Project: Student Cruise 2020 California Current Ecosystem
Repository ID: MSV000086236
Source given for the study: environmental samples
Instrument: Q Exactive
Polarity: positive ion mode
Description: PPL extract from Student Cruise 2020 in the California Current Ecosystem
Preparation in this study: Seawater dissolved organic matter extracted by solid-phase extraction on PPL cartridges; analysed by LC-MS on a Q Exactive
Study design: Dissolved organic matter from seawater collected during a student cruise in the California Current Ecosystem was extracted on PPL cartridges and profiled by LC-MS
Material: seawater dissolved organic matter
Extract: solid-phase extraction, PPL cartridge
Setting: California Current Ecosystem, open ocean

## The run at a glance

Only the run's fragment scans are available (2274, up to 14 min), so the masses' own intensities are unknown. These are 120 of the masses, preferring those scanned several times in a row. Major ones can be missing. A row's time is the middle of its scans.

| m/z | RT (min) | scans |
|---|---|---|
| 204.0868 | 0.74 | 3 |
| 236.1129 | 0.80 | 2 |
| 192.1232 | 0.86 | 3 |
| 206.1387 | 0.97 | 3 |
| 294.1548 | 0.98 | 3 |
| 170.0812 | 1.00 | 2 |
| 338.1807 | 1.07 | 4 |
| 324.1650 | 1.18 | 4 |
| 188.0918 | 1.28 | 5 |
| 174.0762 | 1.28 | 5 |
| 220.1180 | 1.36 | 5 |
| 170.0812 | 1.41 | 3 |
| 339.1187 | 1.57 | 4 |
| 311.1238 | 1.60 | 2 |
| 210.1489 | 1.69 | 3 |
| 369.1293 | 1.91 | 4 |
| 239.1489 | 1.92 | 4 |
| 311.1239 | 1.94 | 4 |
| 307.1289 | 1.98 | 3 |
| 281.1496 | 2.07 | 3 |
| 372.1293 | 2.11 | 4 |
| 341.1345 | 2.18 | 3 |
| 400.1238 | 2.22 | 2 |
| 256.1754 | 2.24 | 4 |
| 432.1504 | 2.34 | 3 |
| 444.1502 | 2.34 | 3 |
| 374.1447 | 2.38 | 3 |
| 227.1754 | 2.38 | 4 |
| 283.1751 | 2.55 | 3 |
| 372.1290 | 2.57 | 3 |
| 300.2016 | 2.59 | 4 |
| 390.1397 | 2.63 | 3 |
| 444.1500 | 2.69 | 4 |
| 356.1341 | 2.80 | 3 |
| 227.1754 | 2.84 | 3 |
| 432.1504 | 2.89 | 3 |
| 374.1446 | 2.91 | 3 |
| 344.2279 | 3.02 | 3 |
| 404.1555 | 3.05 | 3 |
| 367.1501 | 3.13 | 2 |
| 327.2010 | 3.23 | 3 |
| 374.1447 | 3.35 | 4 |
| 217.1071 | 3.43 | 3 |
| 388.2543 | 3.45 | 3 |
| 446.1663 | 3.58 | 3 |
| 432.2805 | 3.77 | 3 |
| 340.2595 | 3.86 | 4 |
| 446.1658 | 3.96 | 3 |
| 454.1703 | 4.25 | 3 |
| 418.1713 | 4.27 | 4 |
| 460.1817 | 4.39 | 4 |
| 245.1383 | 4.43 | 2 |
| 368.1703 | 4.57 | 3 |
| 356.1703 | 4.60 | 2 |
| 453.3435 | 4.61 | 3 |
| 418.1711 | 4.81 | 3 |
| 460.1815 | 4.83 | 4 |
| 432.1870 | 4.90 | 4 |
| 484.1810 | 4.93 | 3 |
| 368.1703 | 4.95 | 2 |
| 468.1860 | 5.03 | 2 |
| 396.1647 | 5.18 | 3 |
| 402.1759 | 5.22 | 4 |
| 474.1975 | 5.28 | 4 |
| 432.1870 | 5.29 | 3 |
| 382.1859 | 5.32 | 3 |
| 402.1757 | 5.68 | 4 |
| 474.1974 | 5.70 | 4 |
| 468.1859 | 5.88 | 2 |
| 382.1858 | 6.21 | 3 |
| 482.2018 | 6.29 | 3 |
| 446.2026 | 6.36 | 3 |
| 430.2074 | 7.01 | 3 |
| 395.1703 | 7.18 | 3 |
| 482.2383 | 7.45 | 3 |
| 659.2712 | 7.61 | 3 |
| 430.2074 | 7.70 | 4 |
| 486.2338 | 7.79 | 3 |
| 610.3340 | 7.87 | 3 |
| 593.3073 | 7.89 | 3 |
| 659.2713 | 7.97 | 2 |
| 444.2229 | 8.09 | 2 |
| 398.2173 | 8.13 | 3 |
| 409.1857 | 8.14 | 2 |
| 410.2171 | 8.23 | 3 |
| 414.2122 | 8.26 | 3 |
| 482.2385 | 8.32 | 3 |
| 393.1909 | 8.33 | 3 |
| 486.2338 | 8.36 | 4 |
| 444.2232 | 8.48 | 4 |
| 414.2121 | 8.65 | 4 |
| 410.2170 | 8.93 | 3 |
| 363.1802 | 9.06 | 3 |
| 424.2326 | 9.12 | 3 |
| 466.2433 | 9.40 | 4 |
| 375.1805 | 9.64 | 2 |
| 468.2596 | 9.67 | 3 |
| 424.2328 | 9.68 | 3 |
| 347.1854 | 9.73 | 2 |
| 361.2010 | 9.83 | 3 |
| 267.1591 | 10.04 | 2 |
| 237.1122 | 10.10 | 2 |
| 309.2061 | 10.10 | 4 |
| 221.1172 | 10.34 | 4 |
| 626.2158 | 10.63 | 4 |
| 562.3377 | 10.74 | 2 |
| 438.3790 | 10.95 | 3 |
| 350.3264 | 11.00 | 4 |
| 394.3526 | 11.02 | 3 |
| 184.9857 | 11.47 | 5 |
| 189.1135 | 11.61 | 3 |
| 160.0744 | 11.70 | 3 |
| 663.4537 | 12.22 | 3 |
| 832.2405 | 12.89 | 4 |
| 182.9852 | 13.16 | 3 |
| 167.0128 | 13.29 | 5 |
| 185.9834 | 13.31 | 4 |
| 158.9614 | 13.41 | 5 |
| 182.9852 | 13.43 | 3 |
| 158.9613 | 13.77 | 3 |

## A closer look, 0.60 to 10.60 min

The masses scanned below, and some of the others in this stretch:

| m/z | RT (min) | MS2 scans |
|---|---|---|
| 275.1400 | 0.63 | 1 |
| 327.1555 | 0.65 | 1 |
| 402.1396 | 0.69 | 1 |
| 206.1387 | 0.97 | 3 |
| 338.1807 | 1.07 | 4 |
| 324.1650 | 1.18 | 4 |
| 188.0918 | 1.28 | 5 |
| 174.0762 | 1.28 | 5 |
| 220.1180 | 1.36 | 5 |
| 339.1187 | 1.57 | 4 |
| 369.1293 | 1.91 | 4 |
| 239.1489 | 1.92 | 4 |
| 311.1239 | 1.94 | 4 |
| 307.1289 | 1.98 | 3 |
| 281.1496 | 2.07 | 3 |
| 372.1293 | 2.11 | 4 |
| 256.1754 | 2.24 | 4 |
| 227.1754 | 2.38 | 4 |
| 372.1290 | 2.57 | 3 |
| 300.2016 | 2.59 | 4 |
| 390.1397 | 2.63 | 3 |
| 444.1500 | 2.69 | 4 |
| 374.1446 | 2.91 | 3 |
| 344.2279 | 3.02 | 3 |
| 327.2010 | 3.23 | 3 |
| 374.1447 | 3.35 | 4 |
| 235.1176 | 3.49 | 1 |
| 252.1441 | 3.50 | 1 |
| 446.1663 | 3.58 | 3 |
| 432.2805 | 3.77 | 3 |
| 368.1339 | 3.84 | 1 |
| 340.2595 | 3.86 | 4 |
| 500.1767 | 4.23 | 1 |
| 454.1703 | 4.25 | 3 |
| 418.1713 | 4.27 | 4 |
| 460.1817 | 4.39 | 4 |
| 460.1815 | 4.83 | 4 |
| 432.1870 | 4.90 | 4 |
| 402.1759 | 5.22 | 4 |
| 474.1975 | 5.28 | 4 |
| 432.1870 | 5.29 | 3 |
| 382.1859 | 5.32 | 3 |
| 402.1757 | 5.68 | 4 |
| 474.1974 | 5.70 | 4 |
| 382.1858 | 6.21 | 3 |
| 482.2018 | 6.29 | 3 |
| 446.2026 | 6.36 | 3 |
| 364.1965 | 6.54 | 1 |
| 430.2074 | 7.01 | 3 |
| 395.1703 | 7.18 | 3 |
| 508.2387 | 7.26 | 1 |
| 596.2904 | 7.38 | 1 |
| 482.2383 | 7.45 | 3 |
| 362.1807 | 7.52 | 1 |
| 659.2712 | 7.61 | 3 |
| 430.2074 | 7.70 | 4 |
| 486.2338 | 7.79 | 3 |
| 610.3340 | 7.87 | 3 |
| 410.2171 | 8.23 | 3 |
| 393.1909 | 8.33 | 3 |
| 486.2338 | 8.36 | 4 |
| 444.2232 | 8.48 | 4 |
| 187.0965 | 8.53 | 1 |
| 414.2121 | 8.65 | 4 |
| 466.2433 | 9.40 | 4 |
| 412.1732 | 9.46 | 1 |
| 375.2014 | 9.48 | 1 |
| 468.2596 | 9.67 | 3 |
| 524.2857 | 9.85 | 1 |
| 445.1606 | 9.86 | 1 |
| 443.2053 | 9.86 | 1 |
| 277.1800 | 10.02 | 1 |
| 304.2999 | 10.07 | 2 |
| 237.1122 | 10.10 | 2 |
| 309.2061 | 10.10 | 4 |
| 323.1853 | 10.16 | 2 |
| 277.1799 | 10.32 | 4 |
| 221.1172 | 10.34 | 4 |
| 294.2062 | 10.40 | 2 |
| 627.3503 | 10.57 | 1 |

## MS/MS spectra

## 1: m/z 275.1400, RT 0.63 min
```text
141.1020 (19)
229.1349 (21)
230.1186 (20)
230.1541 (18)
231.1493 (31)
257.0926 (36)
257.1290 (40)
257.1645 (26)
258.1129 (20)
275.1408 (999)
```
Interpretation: Losses from the precursor: H2O to 257.1290, CH3NO to 230.1186, CH2O2 to 229.1349. No formula scored well. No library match.

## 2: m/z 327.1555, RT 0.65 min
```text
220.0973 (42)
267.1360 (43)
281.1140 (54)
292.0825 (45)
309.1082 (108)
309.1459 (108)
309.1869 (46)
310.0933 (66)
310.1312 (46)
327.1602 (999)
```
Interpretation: Losses from the precursor: H2O to 309.1459, C2H6O to 281.1140, C2H4O2 to 267.1360. No formula scored well. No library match.

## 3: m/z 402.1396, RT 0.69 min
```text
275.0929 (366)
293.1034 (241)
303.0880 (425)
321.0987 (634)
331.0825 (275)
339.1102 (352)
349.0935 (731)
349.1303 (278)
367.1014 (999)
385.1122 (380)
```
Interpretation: Likely formula C17H20O10 ([M+NH4]+, ion C17H24NO10+).
Peak assignments:
- 275.0929: C15H15O5+
- 293.1034: C15H17O6+
- 303.0880: C16H15O6+
- 321.0987: C16H17O7+
- 331.0825: C17H15O7+
- 349.0935: C17H17O8+ (2 H2O + NH3 lost)

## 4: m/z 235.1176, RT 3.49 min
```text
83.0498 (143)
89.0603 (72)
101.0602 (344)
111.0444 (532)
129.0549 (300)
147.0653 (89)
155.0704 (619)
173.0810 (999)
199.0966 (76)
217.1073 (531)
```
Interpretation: Tentatively 6-[2-(2-hydroxyethoxy)ethoxy]-6-oxohexanoic acid, O=C(O)CCCCC(=O)OCCOCCO (C10H18O6, [M+H]+). Class: Hydroxy acids and derivatives.
Peak assignments:
- 83.0498: C5H7O+
- 89.0603: C4H9O2+
- 101.0602: C5H9O2+
- 111.0444: C6H7O2+
- 129.0549: C6H9O3+
- 147.0653: C6H11O4+ (C4H8O2 lost)
- 155.0704: C8H11O3+
- 173.0810: C8H13O4+ (C2H6O2 lost)
- 199.0966: C10H15O4+ (2 H2O lost)
- 217.1073: C10H17O5+ (H2O lost)
Candidates for C10H18O6 [M+H]+, with the chance of each:
- 6-[2-(2-hydroxyethoxy)ethoxy]-6-oxohexanoic acid, O=C(O)CCCCC(=O)OCCOCCO 53%
- bis(2-hydroxyethyl) hexanedioate, O=C(CCCCC(=O)OCCO)OCCO 18%
- none of these 29%

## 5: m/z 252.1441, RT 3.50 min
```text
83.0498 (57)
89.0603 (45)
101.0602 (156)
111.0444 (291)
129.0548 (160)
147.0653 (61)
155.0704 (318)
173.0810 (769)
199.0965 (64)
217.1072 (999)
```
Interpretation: Comes out with scan 4, and the two masses fit one molecule, C10H18O6, as [M+H]+ there and [M+NH4]+ here. Tentatively 6-[2-(2-hydroxyethoxy)ethoxy]-6-oxohexanoic acid, O=C(O)CCCCC(=O)OCCOCCO (C10H18O6, [M+NH4]+).
Peak assignments:
- 83.0498: C5H7O+
- 89.0603: C4H9O2+
- 101.0602: C5H9O2+
- 111.0444: C6H7O2+
- 129.0548: C6H9O3+
- 147.0653: C6H11O4+
- 155.0704: C8H11O3+
- 173.0810: C8H13O4+
- 199.0965: C10H15O4+ (2 H2O + NH3 lost)
- 217.1072: C10H17O5+ (H2O + NH3 lost)
Candidates for C10H18O6 [M+NH4]+, with the chance of each:
- 6-[2-(2-hydroxyethoxy)ethoxy]-6-oxohexanoic acid, O=C(O)CCCCC(=O)OCCOCCO 64%
- bis(2-hydroxyethyl) hexanedioate, O=C(CCCCC(=O)OCCO)OCCO 15%
- none of these 21%

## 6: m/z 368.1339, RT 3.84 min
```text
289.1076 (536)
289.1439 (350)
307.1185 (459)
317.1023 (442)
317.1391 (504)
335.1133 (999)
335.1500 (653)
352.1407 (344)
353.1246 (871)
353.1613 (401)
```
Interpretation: Ion formula probably C17H22NO8+.

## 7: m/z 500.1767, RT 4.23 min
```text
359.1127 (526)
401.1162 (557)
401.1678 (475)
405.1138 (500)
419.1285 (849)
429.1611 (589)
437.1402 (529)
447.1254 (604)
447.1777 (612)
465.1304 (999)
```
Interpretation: Likely formula C22H26O12 ([M+NH4]+, ion C22H30NO12+).

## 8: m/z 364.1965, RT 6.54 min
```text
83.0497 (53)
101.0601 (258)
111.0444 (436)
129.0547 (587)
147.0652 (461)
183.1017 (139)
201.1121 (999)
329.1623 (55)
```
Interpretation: Tentatively 6-[4-(5-carboxypentanoyloxy)butoxy]-6-oxohexanoic acid, O=C(O)CCCCC(=O)OCCCCOC(=O)CCCCC(=O)O (C16H26O8, [M+NH4]+). Class: Carboxylic acids and derivatives.
Peak assignments:
- 83.0497: C5H7O+
- 101.0601: C5H9O2+
- 111.0444: C6H7O2+
- 129.0547: C6H9O3+
- 147.0652: C6H11O4+
- 183.1017: C10H15O3+
- 201.1121: C10H17O4+
Candidates for C16H26O8 [M+NH4]+, with the chance of each:
- 6-[4-(5-carboxypentanoyloxy)butoxy]-6-oxohexanoic acid, O=C(O)CCCCC(=O)OCCCCOC(=O)CCCCC(=O)O 63%
- 6-[3-(5-carboxypentanoyloxy)butoxy]-6-oxohexanoic acid, CC(CCOC(=O)CCCCC(=O)O)OC(=O)CCCCC(=O)O 15%
- none of these 22%

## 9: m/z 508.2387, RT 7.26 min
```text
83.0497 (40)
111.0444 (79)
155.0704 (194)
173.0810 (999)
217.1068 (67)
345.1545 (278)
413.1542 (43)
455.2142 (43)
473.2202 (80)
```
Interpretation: Likely formula C22H34O12 ([M+NH4]+, ion C22H38NO12+). Class: Carboxylic acids and derivatives.
Peak assignments:
- 83.0497: C5H7O+
- 111.0444: C6H7O2+
- 155.0704: C8H11O3+
- 173.0810: C8H13O4+
- 217.1068: C10H17O5+
- 345.1545: C16H25O8+
- 455.2142: C19H35O12+ (C3H3N lost)
Candidates for C22H34O12 [M+NH4]+, with the chance of each:
- O=C(O)CCCCC(=O)OCCOC(=O)CCCCC(=O)OCCOC(=O)CCCCC(=O)O (in silico) 19%
- bis[2-[2-(4-oxobutanoyloxy)ethoxy]ethyl] hexanedioate, O=CCCC(=O)OCCOCCOC(=O)CCCCC(=O)OCCOCCOC(=O)CCC=O 3%
- none of these 78%

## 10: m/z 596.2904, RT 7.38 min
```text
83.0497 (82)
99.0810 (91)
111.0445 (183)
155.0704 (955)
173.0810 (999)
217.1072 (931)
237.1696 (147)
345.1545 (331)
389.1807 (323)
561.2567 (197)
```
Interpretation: Likely formula C26H42O14 ([M+NH4]+, ion C26H46NO14+). Class: Carboxylic acids and derivatives.
Peak assignments:
- 83.0497: C5H7O+
- 99.0810: C6H11O+
- 111.0445: C6H7O2+
- 155.0704: C8H11O3+
- 173.0810: C8H13O4+
- 217.1072: C10H17O5+
- 237.1696: C11H25O5+
- 345.1545: C16H25O8+
- 389.1807: C18H29O9+
- 561.2567: C26H41O13+ (H2O + NH3 lost)
Candidates for C26H42O14 [M+NH4]+, with the chance of each:
- O=C(O)CCCCC(=O)OCCOCCOC(=O)CCCCC(=O)OCCOCCOC(=O)CCCCC(=O)O (in silico) 19%
- none of these 81%

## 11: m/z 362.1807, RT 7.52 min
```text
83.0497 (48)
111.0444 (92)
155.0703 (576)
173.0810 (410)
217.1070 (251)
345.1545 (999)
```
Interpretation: Tentatively 1,4,11,14-tetraoxacycloicosane-5,10,15,20-tetrone, O=C1CCCCC(=O)OCCOC(=O)CCCCC(=O)OCCO1 (C16H24O8, [M+NH4]+). Class: Carboxylic acids and derivatives.
Peak assignments:
- 83.0497: C5H7O+
- 111.0444: C6H7O2+
- 155.0703: C8H11O3+
- 173.0810: C8H13O4+
- 217.1070: C10H17O5+
- 345.1545: C16H25O8+ (NH3 lost)
Candidates for C16H24O8 [M+NH4]+, with the chance of each:
- 1,4,11,14-tetraoxacycloicosane-5,10,15,20-tetrone, O=C1CCCCC(=O)OCCOC(=O)CCCCC(=O)OCCO1 54%
- 1,6,11,16-tetraoxacycloicosane-2,5,12,15-tetrone, O=C1CCC(=O)OCCCCOC(=O)CCC(=O)OCCCCO1 3%
- none of these 43%

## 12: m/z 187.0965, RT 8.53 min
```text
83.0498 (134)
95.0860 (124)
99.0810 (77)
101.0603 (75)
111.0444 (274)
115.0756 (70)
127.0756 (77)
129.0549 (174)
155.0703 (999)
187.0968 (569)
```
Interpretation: Likely formula C9H14O4 ([M+H]+, ion C9H15O4+).
Peak assignments:
- 83.0498: C5H7O+
- 95.0860: C7H11+ (C2H4O4 lost)
- 99.0810: C6H11O+ (C3H4O3 lost)
- 101.0603: C5H9O2+ (C4H6O2 lost)
- 111.0444: C6H7O2+ (C3H8O2 lost)
- 115.0756: C6H11O2+ (C3H4O2 lost)
- 127.0756: C7H11O2+ (C2H4O2 lost)
- 129.0549: C6H9O3+ (C3H6O lost)
- 155.0703: C8H11O3+ (CH4O lost)
- 187.0968: precursor

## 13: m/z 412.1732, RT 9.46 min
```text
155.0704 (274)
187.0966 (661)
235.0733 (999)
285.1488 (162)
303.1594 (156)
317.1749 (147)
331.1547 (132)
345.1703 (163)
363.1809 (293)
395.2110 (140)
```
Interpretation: Small ions: 155.0704 C8H11O3+. Candidate ion formulas, none certain: C21H27NNaO6+, score 0.09. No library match.

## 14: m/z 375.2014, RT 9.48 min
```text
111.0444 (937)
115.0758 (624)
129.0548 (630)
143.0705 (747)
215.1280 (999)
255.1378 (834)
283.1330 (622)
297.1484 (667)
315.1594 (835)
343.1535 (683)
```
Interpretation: Ion formula probably C18H31O8+.
Peak assignments:
- 111.0444: C6H7O2+
- 115.0758: C6H11O2+
- 129.0548: C6H9O3+
- 143.0705: C7H11O3+
- 215.1280: C11H19O4+
- 255.1378: C17H19O2+

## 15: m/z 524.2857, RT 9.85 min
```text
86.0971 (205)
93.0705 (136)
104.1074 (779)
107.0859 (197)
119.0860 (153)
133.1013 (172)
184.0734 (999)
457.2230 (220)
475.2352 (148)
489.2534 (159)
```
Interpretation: Candidate ion formulas, none certain: C27H42NO9+, score 0.77. Under C27H42NO9+: fragment formulas: 475.2352 C26H35O8+, 457.2230 C26H33O7+, 133.1013 C10H13+, 119.0860 C9H11+, 107.0859 C8H11+, 93.0705 C7H9+. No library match.

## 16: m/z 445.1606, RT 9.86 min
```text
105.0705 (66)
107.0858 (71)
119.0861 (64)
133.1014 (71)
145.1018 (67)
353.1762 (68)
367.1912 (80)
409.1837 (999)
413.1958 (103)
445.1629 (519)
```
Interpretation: Small ions: 145.1018 C11H13+, 133.1014 C10H13+, 119.0861 C9H11+, 107.0858 C8H11+, 105.0705 C8H9+. No formula scored well. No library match.

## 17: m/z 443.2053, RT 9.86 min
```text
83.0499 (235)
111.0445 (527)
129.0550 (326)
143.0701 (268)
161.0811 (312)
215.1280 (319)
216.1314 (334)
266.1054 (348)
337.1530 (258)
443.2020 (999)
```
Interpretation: Small ions: 161.0811 C7H13O4+, 129.0550 C6H9O3+, 111.0445 C6H7O2+. No formula scored well. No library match.

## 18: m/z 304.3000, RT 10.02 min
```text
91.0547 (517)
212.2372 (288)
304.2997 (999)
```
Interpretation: Benzododecinium, CCCCCCCCCCCC[N+](C)(C)Cc1ccccc1 or a close isomer (C21H38N, [M]+). Class: Benzene and substituted derivatives.
Peak assignments:
- 91.0547: C7H7+
- 212.2372: C14H30N+ (C7H8 lost)
- 304.2997: precursor

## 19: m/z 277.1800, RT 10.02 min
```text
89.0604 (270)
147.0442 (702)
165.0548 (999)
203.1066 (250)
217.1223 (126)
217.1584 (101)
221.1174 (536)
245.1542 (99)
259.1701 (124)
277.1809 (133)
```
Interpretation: The ion is C17H25O3+.
Peak assignments:
- 147.0442: C9H7O2+
- 165.0548: C9H9O3+
- 203.1066: C13H15O2+ (C4H10O lost)
- 217.1223: C14H17O2+ (C3H8O lost)
- 217.1584: C15H21O+ (C2H4O2 lost)
- 221.1174: C13H17O3+ (C4H8 lost)
- 245.1542: C16H21O2+ (CH4O lost)
- 259.1701: C17H23O2+ (H2O lost)
- 277.1809: precursor

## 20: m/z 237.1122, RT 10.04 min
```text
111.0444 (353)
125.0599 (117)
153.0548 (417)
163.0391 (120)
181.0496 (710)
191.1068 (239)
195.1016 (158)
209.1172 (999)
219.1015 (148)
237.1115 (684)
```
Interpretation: The ion is C13H17O4+.
Peak assignments:
- 111.0444: C6H7O2+
- 125.0599: C7H9O2+
- 153.0548: C8H9O3+ (C5H8O lost)
- 163.0391: C9H7O3+ (C4H10O lost)
- 181.0496: C9H9O4+ (C4H8 lost)
- 191.1068: C12H15O2+ (CH2O2 lost)
- 195.1016: C11H15O3+ (C2H2O lost)
- 209.1172: C12H17O3+ (CO lost)
- 219.1015: C13H15O3+ (H2O lost)
- 237.1115: precursor

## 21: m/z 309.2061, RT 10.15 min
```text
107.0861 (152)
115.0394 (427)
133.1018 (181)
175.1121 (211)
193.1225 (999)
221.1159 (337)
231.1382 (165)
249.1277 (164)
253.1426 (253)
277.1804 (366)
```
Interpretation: The ion is C18H29O4+.
Peak assignments:
- 107.0861: C8H11+
- 115.0394: C5H7O3+
- 133.1018: C10H13+
- 175.1121: C12H15O+
- 193.1225: C12H17O2+
- 231.1382: C15H19O2+
- 277.1804: C17H25O3+ (CH4O lost)

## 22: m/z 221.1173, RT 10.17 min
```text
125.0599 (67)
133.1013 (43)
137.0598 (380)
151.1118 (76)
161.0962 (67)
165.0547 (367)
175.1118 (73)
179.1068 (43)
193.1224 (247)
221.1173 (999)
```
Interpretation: The ion is C13H17O3+.
Peak assignments:
- 125.0599: C7H9O2+ (C6H8O lost)
- 133.1013: C10H13+ (C3H4O3 lost)
- 137.0598: C8H9O2+ (C5H8O lost)
- 151.1118: C10H15O+ (C3H2O2 lost)
- 161.0962: C11H13O+ (C2H4O2 lost)
- 165.0547: C9H9O3+ (C4H8 lost)
- 175.1118: C12H15O+ (CH2O2 lost)
- 179.1068: C11H15O2+ (C2H2O lost)
- 193.1224: C12H17O2+ (CO lost)
- 221.1173: precursor

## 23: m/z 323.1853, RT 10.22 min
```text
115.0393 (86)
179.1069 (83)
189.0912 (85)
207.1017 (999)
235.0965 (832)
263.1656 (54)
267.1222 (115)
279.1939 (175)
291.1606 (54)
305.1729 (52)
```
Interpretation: Likely formula C18H26O5 ([M+H]+, ion C18H27O5+).
Peak assignments:
- 115.0393: C5H7O3+
- 179.1069: C11H15O2+
- 189.0912: C12H13O2+
- 207.1017: C12H15O3+
- 235.0965: C13H15O4+ (C5H12O lost)
- 263.1656: C16H23O3+ (C2H4O2 lost)
- 291.1606: C17H23O4+ (CH4O lost)

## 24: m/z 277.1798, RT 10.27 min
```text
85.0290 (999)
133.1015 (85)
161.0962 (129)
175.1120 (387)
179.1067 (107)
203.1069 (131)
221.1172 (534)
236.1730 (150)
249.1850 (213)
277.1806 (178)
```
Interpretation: The ion is C17H25O3+.
Peak assignments:
- 85.0290: C4H5O2+
- 133.1015: C10H13+
- 161.0962: C11H13O+
- 175.1120: C12H15O+
- 179.1067: C11H15O2+ (C6H10O lost)
- 203.1069: C13H15O2+ (C4H10O lost)
- 221.1172: C13H17O3+ (C4H8 lost)
- 249.1850: C16H25O2+ (CO lost)
- 277.1806: precursor

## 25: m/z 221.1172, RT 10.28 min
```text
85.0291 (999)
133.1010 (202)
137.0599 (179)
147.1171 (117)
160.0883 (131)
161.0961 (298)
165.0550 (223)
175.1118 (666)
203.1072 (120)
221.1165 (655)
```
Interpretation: The ion is C13H17O3+.
Peak assignments:
- 85.0291: C4H5O2+
- 133.1010: C10H13+ (C3H4O3 lost)
- 137.0599: C8H9O2+ (C5H8O lost)
- 147.1171: C11H15+ (C2H2O3 lost)
- 160.0883: C11H12O+•
- 161.0961: C11H13O+ (C2H4O2 lost)
- 165.0550: C9H9O3+ (C4H8 lost)
- 175.1118: C12H15O+ (CH2O2 lost)
- 203.1072: C13H15O2+ (H2O lost)
- 221.1165: precursor

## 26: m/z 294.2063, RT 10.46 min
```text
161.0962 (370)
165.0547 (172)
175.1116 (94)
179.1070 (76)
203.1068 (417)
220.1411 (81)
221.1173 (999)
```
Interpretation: The ion is C17H28NO3+. Class: Benzene and substituted derivatives.
Peak assignments:
- 161.0962: C11H13O+
- 165.0547: C9H9O3+
- 175.1116: C12H15O+
- 179.1070: C11H15O2+
- 221.1173: C13H17O3+ (C4H11N lost)

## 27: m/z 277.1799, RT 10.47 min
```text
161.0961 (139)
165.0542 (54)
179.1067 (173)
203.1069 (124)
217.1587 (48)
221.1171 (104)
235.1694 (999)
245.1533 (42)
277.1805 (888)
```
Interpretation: The ion is C17H25O3+.
Peak assignments:
- 161.0961: C11H13O+
- 165.0542: C9H9O3+
- 179.1067: C11H15O2+ (C6H10O lost)
- 203.1069: C13H15O2+ (C4H10O lost)
- 217.1587: C15H21O+ (C2H4O2 lost)
- 221.1171: C13H17O3+ (C4H8 lost)
- 235.1694: C15H23O2+ (C2H2O lost)
- 245.1533: C16H21O2+ (CH4O lost)
- 277.1805: precursor
Candidates for C17H24O3 [M+H]+, with the chance of each:
- CC(=O)OC=C1C=C(C(C)(C)C)C(=O)C(C(C)(C)C)=C1 26%
- (3,6-ditert-butyl-2-formylphenyl) acetate, CC(=O)Oc1c(C(C)(C)C)ccc(C(C)(C)C)c1C=O 3%
- none of these 71%

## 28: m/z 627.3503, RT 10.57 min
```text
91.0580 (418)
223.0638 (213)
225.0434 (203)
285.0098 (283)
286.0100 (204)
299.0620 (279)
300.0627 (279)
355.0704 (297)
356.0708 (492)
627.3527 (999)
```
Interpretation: Ion formula probably C32H47N6O7+. This spectrum alone may not be enough to confirm it.

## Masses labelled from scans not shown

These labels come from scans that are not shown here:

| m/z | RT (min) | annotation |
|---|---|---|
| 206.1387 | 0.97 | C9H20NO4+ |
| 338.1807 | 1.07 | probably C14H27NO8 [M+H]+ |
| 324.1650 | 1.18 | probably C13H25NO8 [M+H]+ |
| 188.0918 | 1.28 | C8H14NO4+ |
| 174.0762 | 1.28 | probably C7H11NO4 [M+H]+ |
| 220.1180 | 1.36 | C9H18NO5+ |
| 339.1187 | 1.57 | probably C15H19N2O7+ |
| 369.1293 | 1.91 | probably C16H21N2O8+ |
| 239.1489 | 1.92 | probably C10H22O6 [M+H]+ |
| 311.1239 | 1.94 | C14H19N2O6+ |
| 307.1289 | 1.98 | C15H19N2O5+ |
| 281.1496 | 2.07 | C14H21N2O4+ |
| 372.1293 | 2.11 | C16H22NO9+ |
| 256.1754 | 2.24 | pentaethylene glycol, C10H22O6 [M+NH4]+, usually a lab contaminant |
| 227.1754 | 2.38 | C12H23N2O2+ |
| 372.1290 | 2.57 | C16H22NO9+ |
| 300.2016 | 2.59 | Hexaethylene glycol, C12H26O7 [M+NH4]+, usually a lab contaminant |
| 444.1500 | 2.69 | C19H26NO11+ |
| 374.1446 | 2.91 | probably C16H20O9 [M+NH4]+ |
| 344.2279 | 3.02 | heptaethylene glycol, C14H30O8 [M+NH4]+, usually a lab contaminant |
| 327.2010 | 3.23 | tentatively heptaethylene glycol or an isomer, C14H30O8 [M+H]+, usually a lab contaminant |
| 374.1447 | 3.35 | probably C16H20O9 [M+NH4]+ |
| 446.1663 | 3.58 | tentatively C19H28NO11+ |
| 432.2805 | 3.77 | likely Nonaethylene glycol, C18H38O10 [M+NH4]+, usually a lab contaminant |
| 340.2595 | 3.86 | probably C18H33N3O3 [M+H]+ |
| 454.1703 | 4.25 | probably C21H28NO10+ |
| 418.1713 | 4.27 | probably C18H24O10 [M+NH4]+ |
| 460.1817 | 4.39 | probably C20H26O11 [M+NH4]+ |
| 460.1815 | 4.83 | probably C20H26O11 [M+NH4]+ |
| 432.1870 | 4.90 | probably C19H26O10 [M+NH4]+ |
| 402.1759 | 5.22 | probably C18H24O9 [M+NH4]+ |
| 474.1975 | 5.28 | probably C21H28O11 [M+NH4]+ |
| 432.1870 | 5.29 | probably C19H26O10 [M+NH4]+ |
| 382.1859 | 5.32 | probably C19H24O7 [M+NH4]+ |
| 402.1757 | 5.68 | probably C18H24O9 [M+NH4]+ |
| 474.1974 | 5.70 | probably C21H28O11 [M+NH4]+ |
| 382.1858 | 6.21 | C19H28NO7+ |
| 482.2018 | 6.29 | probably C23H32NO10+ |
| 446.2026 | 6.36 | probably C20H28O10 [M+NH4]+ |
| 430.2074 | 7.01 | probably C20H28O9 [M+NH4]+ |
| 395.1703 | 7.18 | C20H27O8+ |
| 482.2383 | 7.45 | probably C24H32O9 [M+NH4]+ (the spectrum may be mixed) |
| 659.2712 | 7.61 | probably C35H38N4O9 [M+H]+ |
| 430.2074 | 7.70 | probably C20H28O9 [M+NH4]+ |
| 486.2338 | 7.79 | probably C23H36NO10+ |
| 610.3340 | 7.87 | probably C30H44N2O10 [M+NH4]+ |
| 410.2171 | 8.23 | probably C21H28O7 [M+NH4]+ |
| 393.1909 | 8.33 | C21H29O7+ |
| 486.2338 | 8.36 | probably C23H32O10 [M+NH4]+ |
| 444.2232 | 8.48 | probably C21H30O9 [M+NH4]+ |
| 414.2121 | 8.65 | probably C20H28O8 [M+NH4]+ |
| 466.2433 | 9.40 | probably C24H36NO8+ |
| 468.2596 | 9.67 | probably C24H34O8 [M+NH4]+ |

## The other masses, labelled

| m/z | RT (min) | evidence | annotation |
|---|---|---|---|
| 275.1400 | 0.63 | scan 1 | unassigned |
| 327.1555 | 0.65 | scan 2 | unassigned |
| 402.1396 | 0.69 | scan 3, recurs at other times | probably C17H20O10 [M+NH4]+ (perhaps background, or a peak's tail) |
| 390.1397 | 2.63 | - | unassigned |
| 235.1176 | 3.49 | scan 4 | tentatively 6-[2-(2-hydroxyethoxy)ethoxy]-6-oxohexanoic acid, C10H18O6 [M+H]+, usually a lab contaminant |
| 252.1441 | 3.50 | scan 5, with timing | probably [M+NH4]+ of the molecule that gives 235.1176 (C10H18O6), usually a lab contaminant |
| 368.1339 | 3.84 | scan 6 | tentatively C17H22NO8+ |
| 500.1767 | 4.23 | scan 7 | probably C22H26O12 [M+NH4]+ |
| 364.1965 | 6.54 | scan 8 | tentatively 6-[4-(5-carboxypentanoyloxy)butoxy]-6-oxohexanoic acid, C16H26O8 [M+NH4]+, usually a lab contaminant |
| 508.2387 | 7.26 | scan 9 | probably C22H34O12 [M+NH4]+ |
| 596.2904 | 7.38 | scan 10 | probably C26H42O14 [M+NH4]+ |
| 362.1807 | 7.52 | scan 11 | tentatively 1,4,11,14-tetraoxacycloicosane-5,10,15,20-tetrone, C16H24O8 [M+NH4]+, usually a lab contaminant |
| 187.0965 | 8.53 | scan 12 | probably C9H14O4 [M+H]+ |
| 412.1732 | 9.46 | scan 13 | unassigned |
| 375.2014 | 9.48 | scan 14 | tentatively C18H31O8+ |
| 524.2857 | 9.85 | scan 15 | unassigned |
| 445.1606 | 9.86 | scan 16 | unassigned |
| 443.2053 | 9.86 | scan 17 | unassigned |
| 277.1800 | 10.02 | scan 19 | C17H25O3+ |
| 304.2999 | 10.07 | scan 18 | Benzododecinium or an isomer, C21H38N [M]+, usually a lab contaminant |
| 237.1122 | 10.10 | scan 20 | C13H17O4+ |
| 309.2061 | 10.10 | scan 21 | C18H29O4+ |
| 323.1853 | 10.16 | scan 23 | probably C18H26O5 [M+H]+ |
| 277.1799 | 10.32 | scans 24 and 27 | C17H25O3+ |
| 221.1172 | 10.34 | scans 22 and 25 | C13H17O3+ |
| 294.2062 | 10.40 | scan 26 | C17H28NO3+ |
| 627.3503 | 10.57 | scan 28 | tentatively C32H47N6O7+ |

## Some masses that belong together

- At 3.49 min, 2 masses probably come from one molecule, tentatively 6-[2-(2-hydroxyethoxy)ethoxy]-6-oxohexanoic acid (C10H18O6), usually a lab contaminant: 235.1176 [M+H]+ and 252.1441 [M+NH4]+.